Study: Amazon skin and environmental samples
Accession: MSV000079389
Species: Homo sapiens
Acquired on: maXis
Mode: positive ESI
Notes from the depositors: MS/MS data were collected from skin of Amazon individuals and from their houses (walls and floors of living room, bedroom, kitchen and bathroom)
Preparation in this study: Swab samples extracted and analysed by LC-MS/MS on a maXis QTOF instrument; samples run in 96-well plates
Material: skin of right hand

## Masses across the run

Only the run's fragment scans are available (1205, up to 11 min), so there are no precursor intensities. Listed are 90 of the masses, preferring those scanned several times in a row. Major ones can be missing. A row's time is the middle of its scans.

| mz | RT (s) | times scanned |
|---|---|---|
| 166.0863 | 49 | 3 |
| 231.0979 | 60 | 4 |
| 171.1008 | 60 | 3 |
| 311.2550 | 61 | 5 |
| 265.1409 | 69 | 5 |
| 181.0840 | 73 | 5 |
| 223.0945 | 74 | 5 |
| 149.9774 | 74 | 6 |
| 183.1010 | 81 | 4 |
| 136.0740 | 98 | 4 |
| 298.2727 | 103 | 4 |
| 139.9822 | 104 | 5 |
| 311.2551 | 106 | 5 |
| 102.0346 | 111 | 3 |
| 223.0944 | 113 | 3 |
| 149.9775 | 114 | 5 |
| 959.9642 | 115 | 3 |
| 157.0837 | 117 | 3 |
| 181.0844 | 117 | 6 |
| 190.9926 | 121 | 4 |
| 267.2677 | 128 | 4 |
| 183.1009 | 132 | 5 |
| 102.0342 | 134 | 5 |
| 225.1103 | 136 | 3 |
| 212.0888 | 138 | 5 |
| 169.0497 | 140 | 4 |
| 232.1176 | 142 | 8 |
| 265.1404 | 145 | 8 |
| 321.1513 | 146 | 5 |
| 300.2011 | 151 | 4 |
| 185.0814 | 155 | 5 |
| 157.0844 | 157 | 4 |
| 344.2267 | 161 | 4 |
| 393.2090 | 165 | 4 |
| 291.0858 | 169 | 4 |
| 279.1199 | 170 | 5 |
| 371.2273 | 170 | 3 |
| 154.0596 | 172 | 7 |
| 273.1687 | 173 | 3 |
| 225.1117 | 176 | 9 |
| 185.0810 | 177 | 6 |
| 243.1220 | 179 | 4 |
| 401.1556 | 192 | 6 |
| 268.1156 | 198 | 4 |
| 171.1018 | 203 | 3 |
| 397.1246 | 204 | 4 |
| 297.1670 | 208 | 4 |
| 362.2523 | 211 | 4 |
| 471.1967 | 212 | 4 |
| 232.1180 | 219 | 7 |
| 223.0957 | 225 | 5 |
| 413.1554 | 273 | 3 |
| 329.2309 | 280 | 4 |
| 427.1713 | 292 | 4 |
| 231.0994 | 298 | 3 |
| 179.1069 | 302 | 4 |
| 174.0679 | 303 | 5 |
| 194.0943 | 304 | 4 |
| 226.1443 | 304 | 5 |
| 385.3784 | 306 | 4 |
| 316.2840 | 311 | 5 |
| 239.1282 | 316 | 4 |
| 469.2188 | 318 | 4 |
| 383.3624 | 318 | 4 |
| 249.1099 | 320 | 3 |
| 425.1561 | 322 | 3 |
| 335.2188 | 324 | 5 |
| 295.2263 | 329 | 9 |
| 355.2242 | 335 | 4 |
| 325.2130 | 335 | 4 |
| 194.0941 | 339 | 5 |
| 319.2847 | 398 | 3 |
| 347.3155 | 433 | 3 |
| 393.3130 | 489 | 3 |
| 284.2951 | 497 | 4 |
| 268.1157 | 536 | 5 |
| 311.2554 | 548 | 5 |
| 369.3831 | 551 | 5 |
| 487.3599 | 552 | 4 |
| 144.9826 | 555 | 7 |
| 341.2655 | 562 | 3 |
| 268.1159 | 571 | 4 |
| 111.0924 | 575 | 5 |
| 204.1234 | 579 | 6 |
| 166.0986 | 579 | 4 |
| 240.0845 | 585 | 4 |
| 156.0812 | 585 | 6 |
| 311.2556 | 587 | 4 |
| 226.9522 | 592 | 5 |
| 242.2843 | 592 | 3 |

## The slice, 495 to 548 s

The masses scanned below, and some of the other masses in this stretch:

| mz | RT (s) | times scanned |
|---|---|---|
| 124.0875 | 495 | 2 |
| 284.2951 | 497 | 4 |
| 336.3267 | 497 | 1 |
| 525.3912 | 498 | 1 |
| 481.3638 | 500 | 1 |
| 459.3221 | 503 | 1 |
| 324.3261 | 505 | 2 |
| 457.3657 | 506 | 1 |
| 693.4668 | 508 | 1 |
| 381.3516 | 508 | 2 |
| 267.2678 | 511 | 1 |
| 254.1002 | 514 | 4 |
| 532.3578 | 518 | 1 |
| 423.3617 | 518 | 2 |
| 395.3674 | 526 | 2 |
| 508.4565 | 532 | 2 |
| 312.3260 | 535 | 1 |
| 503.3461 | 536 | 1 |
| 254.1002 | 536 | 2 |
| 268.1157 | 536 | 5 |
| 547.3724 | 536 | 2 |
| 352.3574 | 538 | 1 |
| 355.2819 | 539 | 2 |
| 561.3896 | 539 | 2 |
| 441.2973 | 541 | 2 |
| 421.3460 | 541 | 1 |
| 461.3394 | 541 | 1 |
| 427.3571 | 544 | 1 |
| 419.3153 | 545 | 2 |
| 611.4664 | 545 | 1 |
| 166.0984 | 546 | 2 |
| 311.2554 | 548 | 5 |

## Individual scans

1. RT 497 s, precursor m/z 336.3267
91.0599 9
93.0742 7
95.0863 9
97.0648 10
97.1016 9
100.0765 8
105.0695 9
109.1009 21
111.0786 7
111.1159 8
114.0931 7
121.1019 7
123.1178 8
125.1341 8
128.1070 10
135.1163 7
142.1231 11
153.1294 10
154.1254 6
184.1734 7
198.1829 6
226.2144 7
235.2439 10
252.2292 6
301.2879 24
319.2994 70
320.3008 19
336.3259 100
Ion formula probably C22H42NO+. Estimated probability 0.81.
Peak formulas, by exact mass: 336.3259: C22H42NO+ precursor; 319.2994: C22H39O+ (NH3 lost); 301.2879: C22H37+ (H2O + NH3 lost); 142.1231: C8H16NO+; 135.1163: C10H15+; 128.1070: C7H14NO+; 123.1178: C9H15+; 121.1019: C9H13+; 111.1159: C8H15+; 109.1009: C8H13+; 105.0695: C8H9+; 100.0765: C5H10NO+; 97.1016: C7H13+; 97.0648: C6H9O+; 95.0863: C7H11+

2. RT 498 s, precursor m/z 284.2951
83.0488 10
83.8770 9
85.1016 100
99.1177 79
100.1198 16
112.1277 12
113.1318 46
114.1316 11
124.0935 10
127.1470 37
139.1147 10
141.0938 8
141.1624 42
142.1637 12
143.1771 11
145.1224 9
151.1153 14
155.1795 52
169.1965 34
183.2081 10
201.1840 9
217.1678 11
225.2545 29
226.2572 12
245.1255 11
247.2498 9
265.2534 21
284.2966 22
Ion formula C18H38NO+; adduct and structure open. A better scan would help confirm this.

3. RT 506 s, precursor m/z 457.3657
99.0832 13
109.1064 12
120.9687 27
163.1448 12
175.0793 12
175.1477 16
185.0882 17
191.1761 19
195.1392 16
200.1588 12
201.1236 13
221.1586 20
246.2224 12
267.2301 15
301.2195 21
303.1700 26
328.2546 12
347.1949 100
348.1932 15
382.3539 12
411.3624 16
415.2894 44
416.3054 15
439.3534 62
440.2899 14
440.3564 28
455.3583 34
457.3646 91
Losses from the precursor: H2O to 439.3534. No formula scored well. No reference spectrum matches.

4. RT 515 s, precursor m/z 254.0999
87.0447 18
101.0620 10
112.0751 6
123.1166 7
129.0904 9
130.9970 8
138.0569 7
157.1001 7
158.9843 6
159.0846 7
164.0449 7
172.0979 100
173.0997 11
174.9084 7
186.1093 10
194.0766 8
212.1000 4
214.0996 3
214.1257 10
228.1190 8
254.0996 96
Tentatively 2-[acetyl(2-acetyloxyethyl)amino]ethyl acetate, CC(=O)OCCN(CCOC(C)=O)C(C)=O (C10H17NO5, [M+Na]+). A better scan would help confirm this. Estimated probability 0.54.
Possible structures for C10H17NO5 [M+Na]+ (probability): 2-[acetyl(2-acetyloxyethyl)amino]ethyl acetate, CC(=O)OCCN(CCOC(C)=O)C(C)=O 0.54; none of these 0.46
Peak formulas, by exact mass: 254.0996: C10H17NNaO5+ precursor; 172.0979: C8H14NO3+ (C2H3NaO2 lost); 130.9970: C4H3O5+; 129.0904: C7H13O2+; 123.1166: C9H15+; 112.0751: C6H10NO+; 87.0447: C4H7O2+

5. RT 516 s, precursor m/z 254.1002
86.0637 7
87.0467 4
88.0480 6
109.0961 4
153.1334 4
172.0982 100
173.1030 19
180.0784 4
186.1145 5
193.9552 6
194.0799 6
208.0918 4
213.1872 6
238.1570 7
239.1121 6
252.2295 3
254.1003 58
Ion formula C10H17NNaO5+; adduct and structure open. A better scan would help confirm this.

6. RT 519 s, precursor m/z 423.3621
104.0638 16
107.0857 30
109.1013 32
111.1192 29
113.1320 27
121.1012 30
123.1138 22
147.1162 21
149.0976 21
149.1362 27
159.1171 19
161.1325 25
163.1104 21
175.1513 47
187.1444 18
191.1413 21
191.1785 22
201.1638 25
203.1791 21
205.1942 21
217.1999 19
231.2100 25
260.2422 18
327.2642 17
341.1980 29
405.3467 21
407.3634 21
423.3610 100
Ion formula C30H47O+; adduct and structure open.

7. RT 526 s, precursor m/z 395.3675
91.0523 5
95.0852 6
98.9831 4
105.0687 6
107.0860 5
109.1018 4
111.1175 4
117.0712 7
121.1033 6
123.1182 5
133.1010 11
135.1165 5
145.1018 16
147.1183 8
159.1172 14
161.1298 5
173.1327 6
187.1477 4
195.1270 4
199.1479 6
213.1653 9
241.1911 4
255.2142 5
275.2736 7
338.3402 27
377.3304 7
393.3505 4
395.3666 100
Ion formula probably C29H47+. A better scan would help confirm this.

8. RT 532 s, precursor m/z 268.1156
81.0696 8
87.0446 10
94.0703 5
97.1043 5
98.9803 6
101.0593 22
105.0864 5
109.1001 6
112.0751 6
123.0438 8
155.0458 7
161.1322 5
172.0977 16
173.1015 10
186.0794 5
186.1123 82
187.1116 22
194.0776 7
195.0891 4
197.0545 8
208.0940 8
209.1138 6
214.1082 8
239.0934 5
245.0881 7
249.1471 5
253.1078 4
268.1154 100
Likely formula C11H19NO5 ([M+Na]+, ion C11H19NNaO5+). A better scan would help confirm this. Estimated probability 0.71.
Possible structures for C11H19NO5 [M+Na]+ (probability): CC(=O)OCCCN(CCOC(C)=O)C(C)=O (in silico) 0.08; CC(=O)OCCN1CCC(O)C1COC(C)=O 0.04; none of these 0.88
Peak formulas, by exact mass: 268.1154: C11H19NNaO5+ precursor; 214.1082: C10H16NO4+ (CH3NaO lost); 209.1138: C10H18NaO3+ (CHNO2 lost); 208.0940: C9H15NNaO3+ (C2H4O2 lost); 194.0776: C8H13NNaO3+ (C3H6O2 lost); 186.1123: C9H16NO3+ (C2H3NaO2 lost); 172.0977: C8H14NO3+ (C3H5NaO2 lost); 123.0438: C7H7O2+; 112.0751: C6H10NO+; 109.1001: C8H13+; 101.0593: C5H9O2+; 87.0446: C4H7O2+; 81.0696: C6H9+

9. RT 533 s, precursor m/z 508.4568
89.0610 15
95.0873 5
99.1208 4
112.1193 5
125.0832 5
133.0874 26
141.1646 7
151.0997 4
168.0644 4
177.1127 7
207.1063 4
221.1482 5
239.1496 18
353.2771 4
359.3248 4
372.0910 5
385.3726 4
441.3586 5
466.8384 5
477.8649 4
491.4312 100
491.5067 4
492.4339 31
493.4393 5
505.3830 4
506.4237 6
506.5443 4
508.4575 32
Ion formula probably C28H62NO6+. This ion alone may not settle the call. Estimated probability 0.61.
Peak formulas, by exact mass: 508.4575: C28H62NO6+ precursor; 491.4312: C28H59O6+ (NH3 lost); 239.1496: C10H23O6+; 141.1646: C10H21+

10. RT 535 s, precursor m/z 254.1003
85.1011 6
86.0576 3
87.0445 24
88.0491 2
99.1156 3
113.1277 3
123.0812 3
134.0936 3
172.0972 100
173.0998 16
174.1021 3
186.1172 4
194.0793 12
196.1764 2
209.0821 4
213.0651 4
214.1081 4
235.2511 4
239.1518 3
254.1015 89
Tentatively 2-[acetyl(2-acetyloxyethyl)amino]ethyl acetate, CC(=O)OCCN(CCOC(C)=O)C(C)=O (C10H17NO5, [M+Na]+). Estimated probability 0.62.
Possible structures for C10H17NO5 [M+Na]+ (probability): 2-[acetyl(2-acetyloxyethyl)amino]ethyl acetate, CC(=O)OCCN(CCOC(C)=O)C(C)=O 0.62; none of these 0.38
Peak formulas, by exact mass: 254.1015: C10H17NNaO5+ precursor; 194.0793: C8H13NNaO3+ (C2H4O2 lost); 172.0972: C8H14NO3+ (C2H3NaO2 lost); 87.0445: C4H7O2+; 85.1011: C6H13+

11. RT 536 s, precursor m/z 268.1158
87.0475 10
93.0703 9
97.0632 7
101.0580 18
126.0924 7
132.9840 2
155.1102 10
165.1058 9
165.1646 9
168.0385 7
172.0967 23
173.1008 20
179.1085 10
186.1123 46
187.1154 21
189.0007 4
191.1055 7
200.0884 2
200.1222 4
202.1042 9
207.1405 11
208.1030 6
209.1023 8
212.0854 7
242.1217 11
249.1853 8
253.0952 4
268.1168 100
Ion formula probably C11H19NNaO5+. A better scan would help confirm this.

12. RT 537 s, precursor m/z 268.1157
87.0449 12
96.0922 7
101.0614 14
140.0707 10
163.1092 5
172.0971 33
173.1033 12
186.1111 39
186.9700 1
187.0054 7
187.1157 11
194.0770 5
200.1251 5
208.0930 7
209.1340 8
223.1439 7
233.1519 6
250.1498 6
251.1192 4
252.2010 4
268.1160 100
Ion formula probably C11H19NNaO5+. A better scan would help confirm this. Estimated probability 0.78.
Possible structures for C11H19NO5 [M+Na]+ (probability): CC(=O)OCCCN(CCOC(C)=O)C(C)=O (in silico) 0.08; 2-(2-propanoyloxypropanoylamino)ethyl propanoate, CCC(=O)OCCNC(=O)C(C)OC(=O)CC 0.04; CC(=O)OCCN1CCC(O)C1COC(C)=O 0.03; none of these 0.85
Peak formulas, by exact mass: 268.1160: C11H19NNaO5+ precursor; 186.1111: C7H17NNaO3+ (C4H2O2 lost); 172.0971: C8H14NO3+ (C3H5NaO2 lost); 163.1092: C9H16NaO+; 140.0707: C7H10NO2+; 87.0449: C4H7O2+

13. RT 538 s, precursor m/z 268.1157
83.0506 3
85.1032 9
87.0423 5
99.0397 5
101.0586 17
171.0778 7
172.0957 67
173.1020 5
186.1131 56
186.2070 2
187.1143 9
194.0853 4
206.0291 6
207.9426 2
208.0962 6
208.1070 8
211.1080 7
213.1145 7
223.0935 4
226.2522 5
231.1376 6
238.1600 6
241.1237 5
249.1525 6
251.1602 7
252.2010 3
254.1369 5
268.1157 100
Ion formula probably C11H19NNaO5+. A better scan would help confirm this. Estimated probability 0.78.
Possible structures for C11H19NO5 [M+Na]+ (probability): CC(=O)OCCCN(CCOC(C)=O)C(C)=O (in silico) 0.08; 2-(2-propanoyloxypropanoylamino)ethyl propanoate, CCC(=O)OCCNC(=O)C(C)OC(=O)CC 0.04; CC(=O)OCCN1CCC(O)C1COC(C)=O 0.03; none of these 0.85
Peak formulas, by exact mass: 268.1157: C11H19NNaO5+ precursor; 223.0935: C10H16NaO4+ (CH3NO lost); 208.0962: C11H14NO3+; 186.1131: C9H16NO3+ (C2H3NaO2 lost); 172.0957: C8H14NO3+ (C3H5NaO2 lost)

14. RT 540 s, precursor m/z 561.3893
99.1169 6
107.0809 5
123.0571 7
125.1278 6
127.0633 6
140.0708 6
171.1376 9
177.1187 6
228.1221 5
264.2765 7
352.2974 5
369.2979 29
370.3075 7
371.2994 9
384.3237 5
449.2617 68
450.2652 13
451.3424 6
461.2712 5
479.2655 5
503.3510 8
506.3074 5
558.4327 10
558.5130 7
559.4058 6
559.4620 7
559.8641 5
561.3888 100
Low-mass fragments fit 107.0809 C3H11N2O2+, 99.1169 C7H15+. No formula scored well. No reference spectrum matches.

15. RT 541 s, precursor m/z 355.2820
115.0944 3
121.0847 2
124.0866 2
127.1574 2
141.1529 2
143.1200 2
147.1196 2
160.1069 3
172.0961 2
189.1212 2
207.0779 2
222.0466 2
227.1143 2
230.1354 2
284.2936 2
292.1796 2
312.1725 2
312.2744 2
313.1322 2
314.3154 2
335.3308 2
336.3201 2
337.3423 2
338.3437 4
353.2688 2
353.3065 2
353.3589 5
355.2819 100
Losses from the precursor: HNCO to 312.2744. Low-mass fragments fit 124.0866 C6H10N3+. No formula scored well. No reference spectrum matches.

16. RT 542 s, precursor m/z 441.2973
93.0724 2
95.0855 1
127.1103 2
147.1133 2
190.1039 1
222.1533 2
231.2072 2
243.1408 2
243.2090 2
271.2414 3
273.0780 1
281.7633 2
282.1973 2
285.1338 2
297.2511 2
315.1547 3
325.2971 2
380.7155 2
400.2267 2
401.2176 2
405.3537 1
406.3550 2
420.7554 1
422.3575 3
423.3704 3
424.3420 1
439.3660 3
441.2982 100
Ion formula probably C26H42NaO4+. A better scan would help confirm this.

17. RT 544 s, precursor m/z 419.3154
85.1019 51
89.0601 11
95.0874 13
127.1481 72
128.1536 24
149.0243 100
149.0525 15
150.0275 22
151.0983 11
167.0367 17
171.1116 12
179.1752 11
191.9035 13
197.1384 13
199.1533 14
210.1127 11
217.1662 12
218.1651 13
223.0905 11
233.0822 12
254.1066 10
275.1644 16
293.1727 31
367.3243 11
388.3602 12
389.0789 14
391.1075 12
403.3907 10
Likely formula C26H42O4 ([M+H]+, ion C26H43O4+).

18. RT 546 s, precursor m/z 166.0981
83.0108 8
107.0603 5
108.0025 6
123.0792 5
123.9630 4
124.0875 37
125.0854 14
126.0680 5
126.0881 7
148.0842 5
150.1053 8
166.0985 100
Likely formula C8H11N3O ([M+H]+, ion C8H12N3O+). A better scan would help confirm this. Estimated probability 0.74.
Possible structures for C8H11N3O [M+H]+ (probability): N-(2,5-dimethylpyrimidin-4-yl)acetamide, CC(=O)Nc1nc(C)ncc1C (in silico) 0.07; CC(=O)Nc1cnc(C)nc1C (in silico) 0.03; CC(=O)Nc1nc(C)cnc1C (in silico) 0.03; none of these 0.87
Peak formulas, by exact mass: 166.0985: C8H12N3O+ precursor; 124.0875: C6H10N3+ (C2H2O lost); 123.0792: C6H9N3+•; 107.0603: C6H7N2+ (C2H5NO lost)

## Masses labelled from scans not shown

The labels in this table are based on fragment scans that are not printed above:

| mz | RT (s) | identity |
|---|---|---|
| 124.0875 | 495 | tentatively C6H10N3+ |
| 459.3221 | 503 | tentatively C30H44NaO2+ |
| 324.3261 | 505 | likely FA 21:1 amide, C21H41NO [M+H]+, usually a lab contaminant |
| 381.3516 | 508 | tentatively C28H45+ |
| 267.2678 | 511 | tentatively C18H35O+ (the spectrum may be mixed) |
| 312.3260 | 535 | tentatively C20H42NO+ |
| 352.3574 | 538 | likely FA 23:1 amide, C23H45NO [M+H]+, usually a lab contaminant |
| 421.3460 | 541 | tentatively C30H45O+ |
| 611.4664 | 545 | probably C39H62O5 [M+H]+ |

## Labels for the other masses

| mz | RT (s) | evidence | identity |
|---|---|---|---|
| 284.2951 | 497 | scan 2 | probably C18H38NO+ |
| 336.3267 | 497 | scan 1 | tentatively C22H42NO+ |
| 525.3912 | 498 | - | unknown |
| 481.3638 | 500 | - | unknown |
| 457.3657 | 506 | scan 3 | unknown |
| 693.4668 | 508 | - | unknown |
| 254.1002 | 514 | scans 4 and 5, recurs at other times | tentatively 2-[acetyl(2-acetyloxyethyl)amino]ethyl acetate, C10H17NO5 [M+Na]+, usually a lab contaminant (perhaps background, or a peak's tail) |
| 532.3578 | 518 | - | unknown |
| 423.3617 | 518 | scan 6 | probably C30H47O+ |
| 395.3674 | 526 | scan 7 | tentatively C29H47+ |
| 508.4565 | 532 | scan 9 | tentatively C28H62NO6+ |
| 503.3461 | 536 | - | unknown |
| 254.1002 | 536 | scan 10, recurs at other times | tentatively 2-[acetyl(2-acetyloxyethyl)amino]ethyl acetate, C10H17NO5 [M+Na]+, usually a lab contaminant (perhaps background, or a peak's tail) |
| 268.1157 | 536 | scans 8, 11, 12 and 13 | probably C11H19NO5 [M+Na]+ |
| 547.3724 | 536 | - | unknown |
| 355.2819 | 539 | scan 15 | unknown |
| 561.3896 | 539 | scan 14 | unknown |
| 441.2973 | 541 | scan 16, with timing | probably [M+Na]+ of the molecule that gives 419.3153 (C26H42O4) |
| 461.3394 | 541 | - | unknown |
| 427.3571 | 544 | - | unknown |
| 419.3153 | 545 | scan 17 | probably C26H42O4 [M+H]+ |
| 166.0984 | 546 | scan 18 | probably C8H11N3O [M+H]+ |
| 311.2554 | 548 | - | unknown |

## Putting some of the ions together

- At 545 s, 2 masses probably come from one molecule, C26H42O4: 419.3153 [M+H]+ and 441.2973 [M+Na]+.